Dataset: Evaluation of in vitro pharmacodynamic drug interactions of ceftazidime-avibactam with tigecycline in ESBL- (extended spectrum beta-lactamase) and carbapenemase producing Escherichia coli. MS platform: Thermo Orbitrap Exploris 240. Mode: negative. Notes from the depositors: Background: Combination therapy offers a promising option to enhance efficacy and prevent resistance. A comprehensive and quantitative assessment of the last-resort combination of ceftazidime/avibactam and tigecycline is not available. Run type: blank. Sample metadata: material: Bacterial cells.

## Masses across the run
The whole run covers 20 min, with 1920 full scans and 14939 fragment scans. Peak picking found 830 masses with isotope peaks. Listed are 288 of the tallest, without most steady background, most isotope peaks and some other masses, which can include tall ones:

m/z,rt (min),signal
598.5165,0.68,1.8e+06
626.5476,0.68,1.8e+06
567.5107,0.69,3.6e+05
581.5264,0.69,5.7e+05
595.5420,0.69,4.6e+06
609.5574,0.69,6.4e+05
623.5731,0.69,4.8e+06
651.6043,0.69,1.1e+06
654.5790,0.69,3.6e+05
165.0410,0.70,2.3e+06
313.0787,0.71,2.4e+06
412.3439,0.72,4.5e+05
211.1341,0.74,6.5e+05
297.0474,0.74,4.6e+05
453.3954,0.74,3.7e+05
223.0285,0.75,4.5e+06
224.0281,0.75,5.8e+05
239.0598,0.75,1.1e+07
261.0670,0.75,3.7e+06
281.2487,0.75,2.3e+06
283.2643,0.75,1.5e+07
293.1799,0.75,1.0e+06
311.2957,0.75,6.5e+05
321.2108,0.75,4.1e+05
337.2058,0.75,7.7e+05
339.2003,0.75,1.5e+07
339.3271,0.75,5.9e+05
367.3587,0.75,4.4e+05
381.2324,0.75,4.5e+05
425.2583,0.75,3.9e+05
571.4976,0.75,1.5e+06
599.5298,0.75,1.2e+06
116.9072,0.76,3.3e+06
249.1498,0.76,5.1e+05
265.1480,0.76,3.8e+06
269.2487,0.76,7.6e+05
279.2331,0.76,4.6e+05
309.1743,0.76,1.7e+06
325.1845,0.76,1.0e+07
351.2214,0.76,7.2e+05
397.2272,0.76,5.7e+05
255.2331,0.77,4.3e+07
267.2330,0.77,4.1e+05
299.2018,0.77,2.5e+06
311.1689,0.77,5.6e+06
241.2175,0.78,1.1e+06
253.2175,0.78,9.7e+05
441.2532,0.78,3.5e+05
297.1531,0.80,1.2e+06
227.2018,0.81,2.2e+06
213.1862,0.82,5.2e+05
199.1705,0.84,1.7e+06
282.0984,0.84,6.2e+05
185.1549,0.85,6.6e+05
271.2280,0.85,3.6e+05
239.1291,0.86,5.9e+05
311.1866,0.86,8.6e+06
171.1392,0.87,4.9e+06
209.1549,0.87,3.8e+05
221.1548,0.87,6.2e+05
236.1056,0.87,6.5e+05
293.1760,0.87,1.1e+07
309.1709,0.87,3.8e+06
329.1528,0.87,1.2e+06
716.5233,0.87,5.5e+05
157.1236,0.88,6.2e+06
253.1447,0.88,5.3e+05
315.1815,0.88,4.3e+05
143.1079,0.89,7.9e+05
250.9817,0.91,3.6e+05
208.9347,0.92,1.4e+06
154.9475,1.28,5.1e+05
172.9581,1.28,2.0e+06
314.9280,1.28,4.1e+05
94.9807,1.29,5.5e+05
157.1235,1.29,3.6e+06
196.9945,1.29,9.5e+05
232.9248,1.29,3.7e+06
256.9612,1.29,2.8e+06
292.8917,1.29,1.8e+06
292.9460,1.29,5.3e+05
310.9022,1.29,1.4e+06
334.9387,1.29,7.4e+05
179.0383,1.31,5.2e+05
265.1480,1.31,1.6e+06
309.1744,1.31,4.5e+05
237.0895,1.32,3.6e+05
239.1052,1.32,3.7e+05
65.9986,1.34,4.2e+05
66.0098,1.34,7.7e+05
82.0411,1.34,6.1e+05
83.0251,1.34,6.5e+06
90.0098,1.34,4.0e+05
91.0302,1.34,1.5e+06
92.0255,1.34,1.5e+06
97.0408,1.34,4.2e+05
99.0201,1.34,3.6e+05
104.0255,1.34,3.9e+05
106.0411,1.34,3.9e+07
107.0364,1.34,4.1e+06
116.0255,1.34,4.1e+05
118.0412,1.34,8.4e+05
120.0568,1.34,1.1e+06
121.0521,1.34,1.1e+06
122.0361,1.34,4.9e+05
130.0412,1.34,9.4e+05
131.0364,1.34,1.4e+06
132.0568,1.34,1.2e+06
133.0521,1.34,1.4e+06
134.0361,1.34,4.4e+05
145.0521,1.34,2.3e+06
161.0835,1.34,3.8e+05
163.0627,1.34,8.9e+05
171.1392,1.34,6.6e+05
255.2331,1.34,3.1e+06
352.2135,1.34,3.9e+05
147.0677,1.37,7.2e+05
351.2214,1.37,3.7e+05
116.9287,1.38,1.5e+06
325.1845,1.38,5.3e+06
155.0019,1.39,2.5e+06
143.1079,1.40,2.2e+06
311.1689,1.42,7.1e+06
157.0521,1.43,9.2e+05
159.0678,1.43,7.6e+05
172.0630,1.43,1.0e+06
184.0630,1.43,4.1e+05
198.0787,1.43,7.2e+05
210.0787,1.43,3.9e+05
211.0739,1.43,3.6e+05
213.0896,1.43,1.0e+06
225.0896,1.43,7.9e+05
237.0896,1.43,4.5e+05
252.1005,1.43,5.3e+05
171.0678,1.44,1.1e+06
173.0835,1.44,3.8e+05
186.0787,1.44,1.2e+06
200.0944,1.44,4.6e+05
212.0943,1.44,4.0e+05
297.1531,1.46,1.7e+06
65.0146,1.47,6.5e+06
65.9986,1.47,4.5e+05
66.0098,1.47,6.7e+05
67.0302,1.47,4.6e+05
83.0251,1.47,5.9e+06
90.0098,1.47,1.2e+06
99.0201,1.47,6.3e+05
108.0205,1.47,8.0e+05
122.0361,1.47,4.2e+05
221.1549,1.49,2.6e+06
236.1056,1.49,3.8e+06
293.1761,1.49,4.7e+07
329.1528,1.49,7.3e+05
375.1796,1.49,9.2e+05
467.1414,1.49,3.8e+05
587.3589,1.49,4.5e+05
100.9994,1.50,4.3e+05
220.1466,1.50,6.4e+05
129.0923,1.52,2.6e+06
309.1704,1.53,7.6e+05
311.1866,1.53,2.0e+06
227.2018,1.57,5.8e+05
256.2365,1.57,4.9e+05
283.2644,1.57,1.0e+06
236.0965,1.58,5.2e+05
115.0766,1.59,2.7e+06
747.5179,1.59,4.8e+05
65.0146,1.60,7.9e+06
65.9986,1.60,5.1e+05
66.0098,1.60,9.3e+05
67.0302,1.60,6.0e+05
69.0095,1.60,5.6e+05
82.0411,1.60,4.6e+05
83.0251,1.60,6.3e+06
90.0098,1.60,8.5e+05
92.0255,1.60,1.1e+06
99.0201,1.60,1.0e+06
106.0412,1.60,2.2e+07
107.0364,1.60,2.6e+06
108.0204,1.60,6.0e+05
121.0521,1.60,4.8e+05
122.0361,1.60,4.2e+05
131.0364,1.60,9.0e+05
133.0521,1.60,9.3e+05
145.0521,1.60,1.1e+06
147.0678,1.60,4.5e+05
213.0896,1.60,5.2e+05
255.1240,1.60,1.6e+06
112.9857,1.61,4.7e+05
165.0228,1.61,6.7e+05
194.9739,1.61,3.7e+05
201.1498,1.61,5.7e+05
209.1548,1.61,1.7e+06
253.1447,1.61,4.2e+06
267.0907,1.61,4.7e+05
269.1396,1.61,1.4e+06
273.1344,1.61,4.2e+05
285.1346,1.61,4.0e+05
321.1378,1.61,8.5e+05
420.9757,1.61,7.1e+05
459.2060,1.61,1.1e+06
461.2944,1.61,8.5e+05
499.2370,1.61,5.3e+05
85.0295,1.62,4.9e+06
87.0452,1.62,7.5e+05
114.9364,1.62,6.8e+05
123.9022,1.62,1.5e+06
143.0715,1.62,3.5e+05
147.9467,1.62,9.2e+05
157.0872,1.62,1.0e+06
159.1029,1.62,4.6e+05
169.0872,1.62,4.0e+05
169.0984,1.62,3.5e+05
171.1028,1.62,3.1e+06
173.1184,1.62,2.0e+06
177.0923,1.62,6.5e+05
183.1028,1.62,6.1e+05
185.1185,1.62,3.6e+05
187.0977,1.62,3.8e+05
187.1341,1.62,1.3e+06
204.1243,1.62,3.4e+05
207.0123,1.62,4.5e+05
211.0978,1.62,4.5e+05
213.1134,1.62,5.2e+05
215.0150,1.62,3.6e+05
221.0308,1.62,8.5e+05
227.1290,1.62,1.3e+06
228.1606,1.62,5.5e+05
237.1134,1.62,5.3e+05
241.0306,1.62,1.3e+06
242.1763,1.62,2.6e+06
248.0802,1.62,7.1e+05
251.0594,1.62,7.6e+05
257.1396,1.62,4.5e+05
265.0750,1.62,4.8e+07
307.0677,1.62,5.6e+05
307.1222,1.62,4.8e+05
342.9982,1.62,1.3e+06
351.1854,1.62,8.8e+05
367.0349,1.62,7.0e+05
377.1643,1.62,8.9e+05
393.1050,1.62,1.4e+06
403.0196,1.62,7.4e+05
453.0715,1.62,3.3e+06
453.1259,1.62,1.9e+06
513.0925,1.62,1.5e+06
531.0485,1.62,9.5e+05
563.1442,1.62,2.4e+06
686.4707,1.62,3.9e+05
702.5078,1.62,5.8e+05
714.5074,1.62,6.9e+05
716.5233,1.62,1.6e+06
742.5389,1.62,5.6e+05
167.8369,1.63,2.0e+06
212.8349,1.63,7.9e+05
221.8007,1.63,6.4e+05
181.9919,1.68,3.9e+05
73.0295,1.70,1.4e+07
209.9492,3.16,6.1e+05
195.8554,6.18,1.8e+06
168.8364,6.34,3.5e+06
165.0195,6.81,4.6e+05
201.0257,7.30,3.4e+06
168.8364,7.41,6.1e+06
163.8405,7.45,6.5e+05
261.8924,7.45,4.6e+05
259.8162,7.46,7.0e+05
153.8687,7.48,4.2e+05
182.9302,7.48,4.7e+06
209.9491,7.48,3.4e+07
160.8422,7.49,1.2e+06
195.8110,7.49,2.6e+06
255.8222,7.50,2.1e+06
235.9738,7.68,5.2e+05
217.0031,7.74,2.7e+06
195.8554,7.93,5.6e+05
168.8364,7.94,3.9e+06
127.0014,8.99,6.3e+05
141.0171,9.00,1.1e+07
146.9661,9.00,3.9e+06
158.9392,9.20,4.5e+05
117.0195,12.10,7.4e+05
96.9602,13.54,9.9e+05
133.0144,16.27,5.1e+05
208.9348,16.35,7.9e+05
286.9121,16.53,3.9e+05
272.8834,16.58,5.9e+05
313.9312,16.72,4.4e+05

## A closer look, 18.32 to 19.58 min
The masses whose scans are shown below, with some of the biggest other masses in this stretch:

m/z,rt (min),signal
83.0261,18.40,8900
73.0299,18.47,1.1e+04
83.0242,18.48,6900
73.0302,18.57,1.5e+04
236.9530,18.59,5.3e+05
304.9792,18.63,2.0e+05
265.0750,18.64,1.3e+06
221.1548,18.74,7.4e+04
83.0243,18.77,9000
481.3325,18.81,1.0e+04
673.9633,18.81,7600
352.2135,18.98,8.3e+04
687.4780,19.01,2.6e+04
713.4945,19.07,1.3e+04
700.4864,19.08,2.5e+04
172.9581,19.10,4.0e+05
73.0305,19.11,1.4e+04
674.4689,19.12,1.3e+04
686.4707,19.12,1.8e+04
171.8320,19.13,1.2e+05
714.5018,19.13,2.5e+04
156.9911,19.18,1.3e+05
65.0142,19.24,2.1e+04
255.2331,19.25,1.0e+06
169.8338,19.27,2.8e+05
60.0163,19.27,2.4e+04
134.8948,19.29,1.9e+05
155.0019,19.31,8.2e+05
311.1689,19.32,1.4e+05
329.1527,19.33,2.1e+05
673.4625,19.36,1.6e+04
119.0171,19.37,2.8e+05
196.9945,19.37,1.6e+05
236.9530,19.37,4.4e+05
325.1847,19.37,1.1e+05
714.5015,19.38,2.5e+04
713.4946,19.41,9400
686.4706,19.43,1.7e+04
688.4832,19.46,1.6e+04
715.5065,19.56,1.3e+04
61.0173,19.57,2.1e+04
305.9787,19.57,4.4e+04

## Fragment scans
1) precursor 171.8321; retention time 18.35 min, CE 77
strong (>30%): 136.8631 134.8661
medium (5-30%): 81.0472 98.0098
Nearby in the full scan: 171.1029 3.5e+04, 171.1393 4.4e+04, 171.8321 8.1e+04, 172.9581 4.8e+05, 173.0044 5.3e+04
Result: Reads as inorganic or metal-containing ion.

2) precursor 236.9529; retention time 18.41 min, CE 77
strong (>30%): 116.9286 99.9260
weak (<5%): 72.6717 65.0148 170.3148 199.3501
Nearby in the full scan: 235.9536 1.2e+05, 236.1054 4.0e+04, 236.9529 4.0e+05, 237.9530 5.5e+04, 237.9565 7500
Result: Reads as inorganic or metal-containing ion. A better scan would help confirm this.

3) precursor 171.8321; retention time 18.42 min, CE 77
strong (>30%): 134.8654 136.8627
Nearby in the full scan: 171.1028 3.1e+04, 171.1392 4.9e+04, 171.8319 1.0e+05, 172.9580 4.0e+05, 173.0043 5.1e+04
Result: Reads as inorganic or metal-containing ion. A better scan would help confirm this.

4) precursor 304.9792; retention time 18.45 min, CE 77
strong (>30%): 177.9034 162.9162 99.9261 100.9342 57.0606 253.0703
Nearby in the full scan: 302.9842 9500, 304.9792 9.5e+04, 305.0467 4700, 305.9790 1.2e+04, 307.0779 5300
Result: Reads as inorganic or metal-containing ion.

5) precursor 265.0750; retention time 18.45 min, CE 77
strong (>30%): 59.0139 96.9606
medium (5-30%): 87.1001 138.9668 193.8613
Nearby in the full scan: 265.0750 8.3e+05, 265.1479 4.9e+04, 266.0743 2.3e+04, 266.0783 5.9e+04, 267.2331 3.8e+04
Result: Best ion formula, uncertain: C10H17O6S-.
Peak formulas, by exact mass: m/z 59.0139 C2H3O2- | m/z 96.9606 HO4S-

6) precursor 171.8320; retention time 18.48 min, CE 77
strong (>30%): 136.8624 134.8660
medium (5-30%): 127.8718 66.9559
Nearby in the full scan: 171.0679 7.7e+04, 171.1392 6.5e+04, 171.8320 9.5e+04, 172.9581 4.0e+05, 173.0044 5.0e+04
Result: Reads as inorganic or metal-containing ion.

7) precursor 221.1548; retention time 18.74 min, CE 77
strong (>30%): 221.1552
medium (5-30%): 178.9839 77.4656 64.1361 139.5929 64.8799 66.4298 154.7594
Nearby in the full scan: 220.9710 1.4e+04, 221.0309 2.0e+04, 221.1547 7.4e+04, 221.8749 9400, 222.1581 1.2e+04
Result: Best ion formula, uncertain: C14H21O2-. A better scan would help confirm this.

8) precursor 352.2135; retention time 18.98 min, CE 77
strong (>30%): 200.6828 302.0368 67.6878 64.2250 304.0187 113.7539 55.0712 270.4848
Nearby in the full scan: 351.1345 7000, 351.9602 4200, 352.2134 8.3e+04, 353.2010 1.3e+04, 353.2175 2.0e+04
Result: Best ion formula, uncertain: C19H30NO5-. A better scan would help confirm this. Much of the strong signal is not assigned to this ion.

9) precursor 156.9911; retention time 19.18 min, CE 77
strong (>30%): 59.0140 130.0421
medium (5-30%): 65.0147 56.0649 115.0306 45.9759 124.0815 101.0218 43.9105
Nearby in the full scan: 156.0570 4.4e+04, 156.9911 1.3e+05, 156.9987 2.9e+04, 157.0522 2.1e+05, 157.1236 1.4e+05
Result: Losses from the precursor: H3PO4 to 59.0140. The spectrum may be mixed.

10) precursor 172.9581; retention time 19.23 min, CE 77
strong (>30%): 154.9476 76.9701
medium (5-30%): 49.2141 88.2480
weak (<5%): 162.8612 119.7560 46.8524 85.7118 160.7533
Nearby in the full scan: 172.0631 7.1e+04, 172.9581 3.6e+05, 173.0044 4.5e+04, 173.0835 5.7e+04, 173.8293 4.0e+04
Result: Best ion formula, uncertain: C2H5O5S2-.
Peak formulas, by exact mass: m/z 76.9701 CHO2S- (CH4O3S lost) | m/z 154.9476 C2H3O4S2- (H2O lost)

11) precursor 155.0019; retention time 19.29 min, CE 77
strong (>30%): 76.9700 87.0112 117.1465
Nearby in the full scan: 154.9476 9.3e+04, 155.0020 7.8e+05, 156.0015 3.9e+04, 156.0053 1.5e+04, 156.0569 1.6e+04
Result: Best ion formula, uncertain: C3H7O5S-.

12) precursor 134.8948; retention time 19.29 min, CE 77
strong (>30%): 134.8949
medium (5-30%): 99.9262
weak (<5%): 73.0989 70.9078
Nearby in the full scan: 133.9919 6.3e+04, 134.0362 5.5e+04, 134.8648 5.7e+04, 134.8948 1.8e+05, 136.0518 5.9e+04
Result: Reads as inorganic or metal-containing ion. A better scan would help confirm this.

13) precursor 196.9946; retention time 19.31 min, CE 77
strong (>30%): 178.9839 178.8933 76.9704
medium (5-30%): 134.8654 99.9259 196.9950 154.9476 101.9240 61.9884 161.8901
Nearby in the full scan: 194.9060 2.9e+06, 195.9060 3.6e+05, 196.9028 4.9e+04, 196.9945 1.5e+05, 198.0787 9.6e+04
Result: Reads as inorganic or metal-containing ion. The spectrum may be mixed.

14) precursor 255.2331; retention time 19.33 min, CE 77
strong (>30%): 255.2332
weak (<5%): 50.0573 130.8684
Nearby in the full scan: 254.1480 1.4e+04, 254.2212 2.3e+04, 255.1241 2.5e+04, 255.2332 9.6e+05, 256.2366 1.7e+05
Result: Best ion formula, uncertain: C16H31O2-. A better scan would help confirm this.

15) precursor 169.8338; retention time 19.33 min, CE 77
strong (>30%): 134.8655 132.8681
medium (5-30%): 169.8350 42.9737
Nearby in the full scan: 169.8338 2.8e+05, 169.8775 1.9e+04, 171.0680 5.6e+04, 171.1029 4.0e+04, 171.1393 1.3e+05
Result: Reads as inorganic or metal-containing ion. A better scan would help confirm this.

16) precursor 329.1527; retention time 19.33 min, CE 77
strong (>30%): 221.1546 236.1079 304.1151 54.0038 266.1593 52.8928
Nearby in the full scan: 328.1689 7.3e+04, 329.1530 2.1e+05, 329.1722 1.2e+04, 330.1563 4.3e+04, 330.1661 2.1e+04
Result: Best ion formula, uncertain: C17H26ClO4-. A better scan would help confirm this. Much of the strong signal is not assigned to this ion.

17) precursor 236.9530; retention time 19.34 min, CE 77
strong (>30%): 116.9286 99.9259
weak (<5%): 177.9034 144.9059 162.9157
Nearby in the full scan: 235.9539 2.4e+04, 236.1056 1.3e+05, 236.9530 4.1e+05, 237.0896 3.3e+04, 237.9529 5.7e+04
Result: Reads as metal adduct ion.

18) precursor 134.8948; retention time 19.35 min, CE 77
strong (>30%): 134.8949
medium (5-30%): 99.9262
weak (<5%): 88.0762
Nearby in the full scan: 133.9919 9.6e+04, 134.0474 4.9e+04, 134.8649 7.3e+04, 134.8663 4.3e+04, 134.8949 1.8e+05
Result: Reads as inorganic or metal-containing ion. A better scan would help confirm this.

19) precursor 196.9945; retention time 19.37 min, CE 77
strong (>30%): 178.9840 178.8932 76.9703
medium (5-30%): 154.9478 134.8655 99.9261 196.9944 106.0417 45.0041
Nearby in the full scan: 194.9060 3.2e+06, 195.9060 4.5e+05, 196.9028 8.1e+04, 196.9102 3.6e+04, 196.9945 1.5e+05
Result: Reads as inorganic or metal-containing ion. The spectrum may be mixed.

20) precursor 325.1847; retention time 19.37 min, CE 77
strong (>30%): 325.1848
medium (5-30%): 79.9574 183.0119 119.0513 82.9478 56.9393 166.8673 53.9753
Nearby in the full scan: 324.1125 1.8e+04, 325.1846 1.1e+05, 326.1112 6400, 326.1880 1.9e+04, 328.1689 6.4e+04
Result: Ion C18H29O3S-, likely [M-H]- of C18H30O3S; structure open. A better scan would help confirm this.
Peak formulas, by exact mass: m/z 183.0119 C8H7O3S- | m/z 325.1848 C18H29O3S- (precursor)
Ranked candidates for C18H30O3S [M-H]-: 2-dodecylbenzenesulfonic acid, CCCCCCCCCCCCc1ccccc1S(=O)(=O)O 0.35 | 4-dodecan-3-ylbenzenesulfonic acid, CCCCCCCCCC(CC)c1ccc(S(=O)(=O)O)cc1 0.07 | 2-(4,6,8-trimethylnonan-2-yl)benzenesulfonic acid, CC(C)CC(C)CC(C)CC(C)c1ccccc1S(=O)(=O)O 0.06 | Dodecylbenzenesulfonic acid, CCCCCCCCCCCCc1ccc(S(=O)(=O)O)cc1 0.05 | 2-dodecan-6-ylbenzenesulfonic acid, CCCCCCC(CCCCC)c1ccccc1S(=O)(=O)O 0.03 | none of these 0.44

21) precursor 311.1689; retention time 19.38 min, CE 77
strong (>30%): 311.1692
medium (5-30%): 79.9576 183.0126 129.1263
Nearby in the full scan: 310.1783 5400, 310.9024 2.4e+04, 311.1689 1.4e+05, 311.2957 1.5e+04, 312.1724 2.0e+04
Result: Ion C17H27O3S-, likely [M-H]- of C17H28O3S; structure open. Class: Benzene and substituted derivatives. A better scan would help confirm this.
Peak formulas, by exact mass: m/z 183.0126 C8H7O3S- | m/z 311.1692 C17H27O3S- (precursor)
Ranked candidates for C17H28O3S [M-H]-: 4-undecan-3-ylbenzenesulfonic acid, CCCCCCCCC(CC)c1ccc(S(=O)(=O)O)cc1 0.13 | 4-undecan-2-ylbenzenesulfonic acid, CCCCCCCCCC(C)c1ccc(S(=O)(=O)O)cc1 0.07 | none of these 0.80

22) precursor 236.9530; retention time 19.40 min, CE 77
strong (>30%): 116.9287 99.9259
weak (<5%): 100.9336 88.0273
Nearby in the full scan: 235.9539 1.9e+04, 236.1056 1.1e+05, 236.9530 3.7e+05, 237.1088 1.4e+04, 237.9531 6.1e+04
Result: Reads as inorganic or metal-containing ion. A better scan would help confirm this.

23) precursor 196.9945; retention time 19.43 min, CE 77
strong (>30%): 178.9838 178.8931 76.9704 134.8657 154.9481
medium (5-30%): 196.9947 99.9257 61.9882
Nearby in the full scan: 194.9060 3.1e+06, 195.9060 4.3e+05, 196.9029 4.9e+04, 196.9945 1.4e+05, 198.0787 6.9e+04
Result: Reads as inorganic or metal-containing ion. The spectrum may be mixed.

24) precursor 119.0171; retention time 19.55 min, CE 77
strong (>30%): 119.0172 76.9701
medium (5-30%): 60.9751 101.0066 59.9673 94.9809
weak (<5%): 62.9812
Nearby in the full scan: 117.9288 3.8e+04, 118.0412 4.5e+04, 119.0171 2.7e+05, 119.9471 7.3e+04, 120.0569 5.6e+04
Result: Best ion formula, uncertain: C4H7O2S-. Class: Sulfonyls.
Peak formulas, by exact mass: m/z 60.9751 CHOS- (C3H6O lost) | m/z 76.9701 CHO2S- (C3H6 lost) | m/z 101.0066 C4H5OS- (H2O lost) | m/z 119.0172 C4H7O2S- (precursor)

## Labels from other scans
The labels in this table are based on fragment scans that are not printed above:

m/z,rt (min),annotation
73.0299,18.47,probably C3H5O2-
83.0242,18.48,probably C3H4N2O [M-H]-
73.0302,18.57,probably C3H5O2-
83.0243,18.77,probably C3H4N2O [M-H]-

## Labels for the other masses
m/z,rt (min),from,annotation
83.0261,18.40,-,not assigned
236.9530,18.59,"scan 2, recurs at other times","probably an inorganic or metal-containing ion (perhaps background, or a peak's tail)"
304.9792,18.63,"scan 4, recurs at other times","probably an inorganic or metal-containing ion (perhaps background, or a peak's tail)"
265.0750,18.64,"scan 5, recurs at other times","tentatively C10H17O6S- (perhaps background, or a peak's tail)"
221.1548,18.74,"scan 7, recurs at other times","tentatively C14H21O2- (perhaps background, or a peak's tail)"
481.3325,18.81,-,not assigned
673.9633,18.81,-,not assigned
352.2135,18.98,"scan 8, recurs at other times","tentatively C19H30NO5- (the spectrum may be mixed) (perhaps background, or a peak's tail)"
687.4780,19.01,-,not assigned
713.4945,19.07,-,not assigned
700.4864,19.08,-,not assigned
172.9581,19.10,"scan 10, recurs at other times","tentatively C2H5O5S2- (perhaps background, or a peak's tail)"
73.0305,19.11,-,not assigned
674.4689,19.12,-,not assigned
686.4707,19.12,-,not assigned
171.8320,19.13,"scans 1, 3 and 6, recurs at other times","probably an inorganic or metal-containing ion (perhaps background, or a peak's tail)"
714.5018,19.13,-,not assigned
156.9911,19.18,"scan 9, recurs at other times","not assigned (perhaps background, or a peak's tail)"
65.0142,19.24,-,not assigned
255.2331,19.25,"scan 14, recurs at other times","tentatively C16H31O2- (perhaps background, or a peak's tail)"
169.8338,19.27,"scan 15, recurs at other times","probably an inorganic or metal-containing ion (perhaps background, or a peak's tail)"
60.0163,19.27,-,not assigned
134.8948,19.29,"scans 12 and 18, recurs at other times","probably an inorganic or metal-containing ion (perhaps background, or a peak's tail)"
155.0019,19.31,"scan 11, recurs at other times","tentatively C3H7O5S- (perhaps background, or a peak's tail)"
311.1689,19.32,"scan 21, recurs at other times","probably C17H28O3S [M-H]- (perhaps background, or a peak's tail)"
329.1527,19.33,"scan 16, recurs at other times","tentatively C17H26ClO4- (the spectrum may be mixed) (perhaps background, or a peak's tail)"
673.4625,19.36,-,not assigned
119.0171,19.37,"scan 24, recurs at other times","tentatively C4H7O2S- (perhaps background, or a peak's tail)"
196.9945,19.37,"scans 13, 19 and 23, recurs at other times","probably an inorganic or metal-containing ion (perhaps background, or a peak's tail)"
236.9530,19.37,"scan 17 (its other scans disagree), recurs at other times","probably a metal adduct ion (perhaps background, or a peak's tail)"
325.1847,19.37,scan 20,probably C18H30O3S [M-H]-
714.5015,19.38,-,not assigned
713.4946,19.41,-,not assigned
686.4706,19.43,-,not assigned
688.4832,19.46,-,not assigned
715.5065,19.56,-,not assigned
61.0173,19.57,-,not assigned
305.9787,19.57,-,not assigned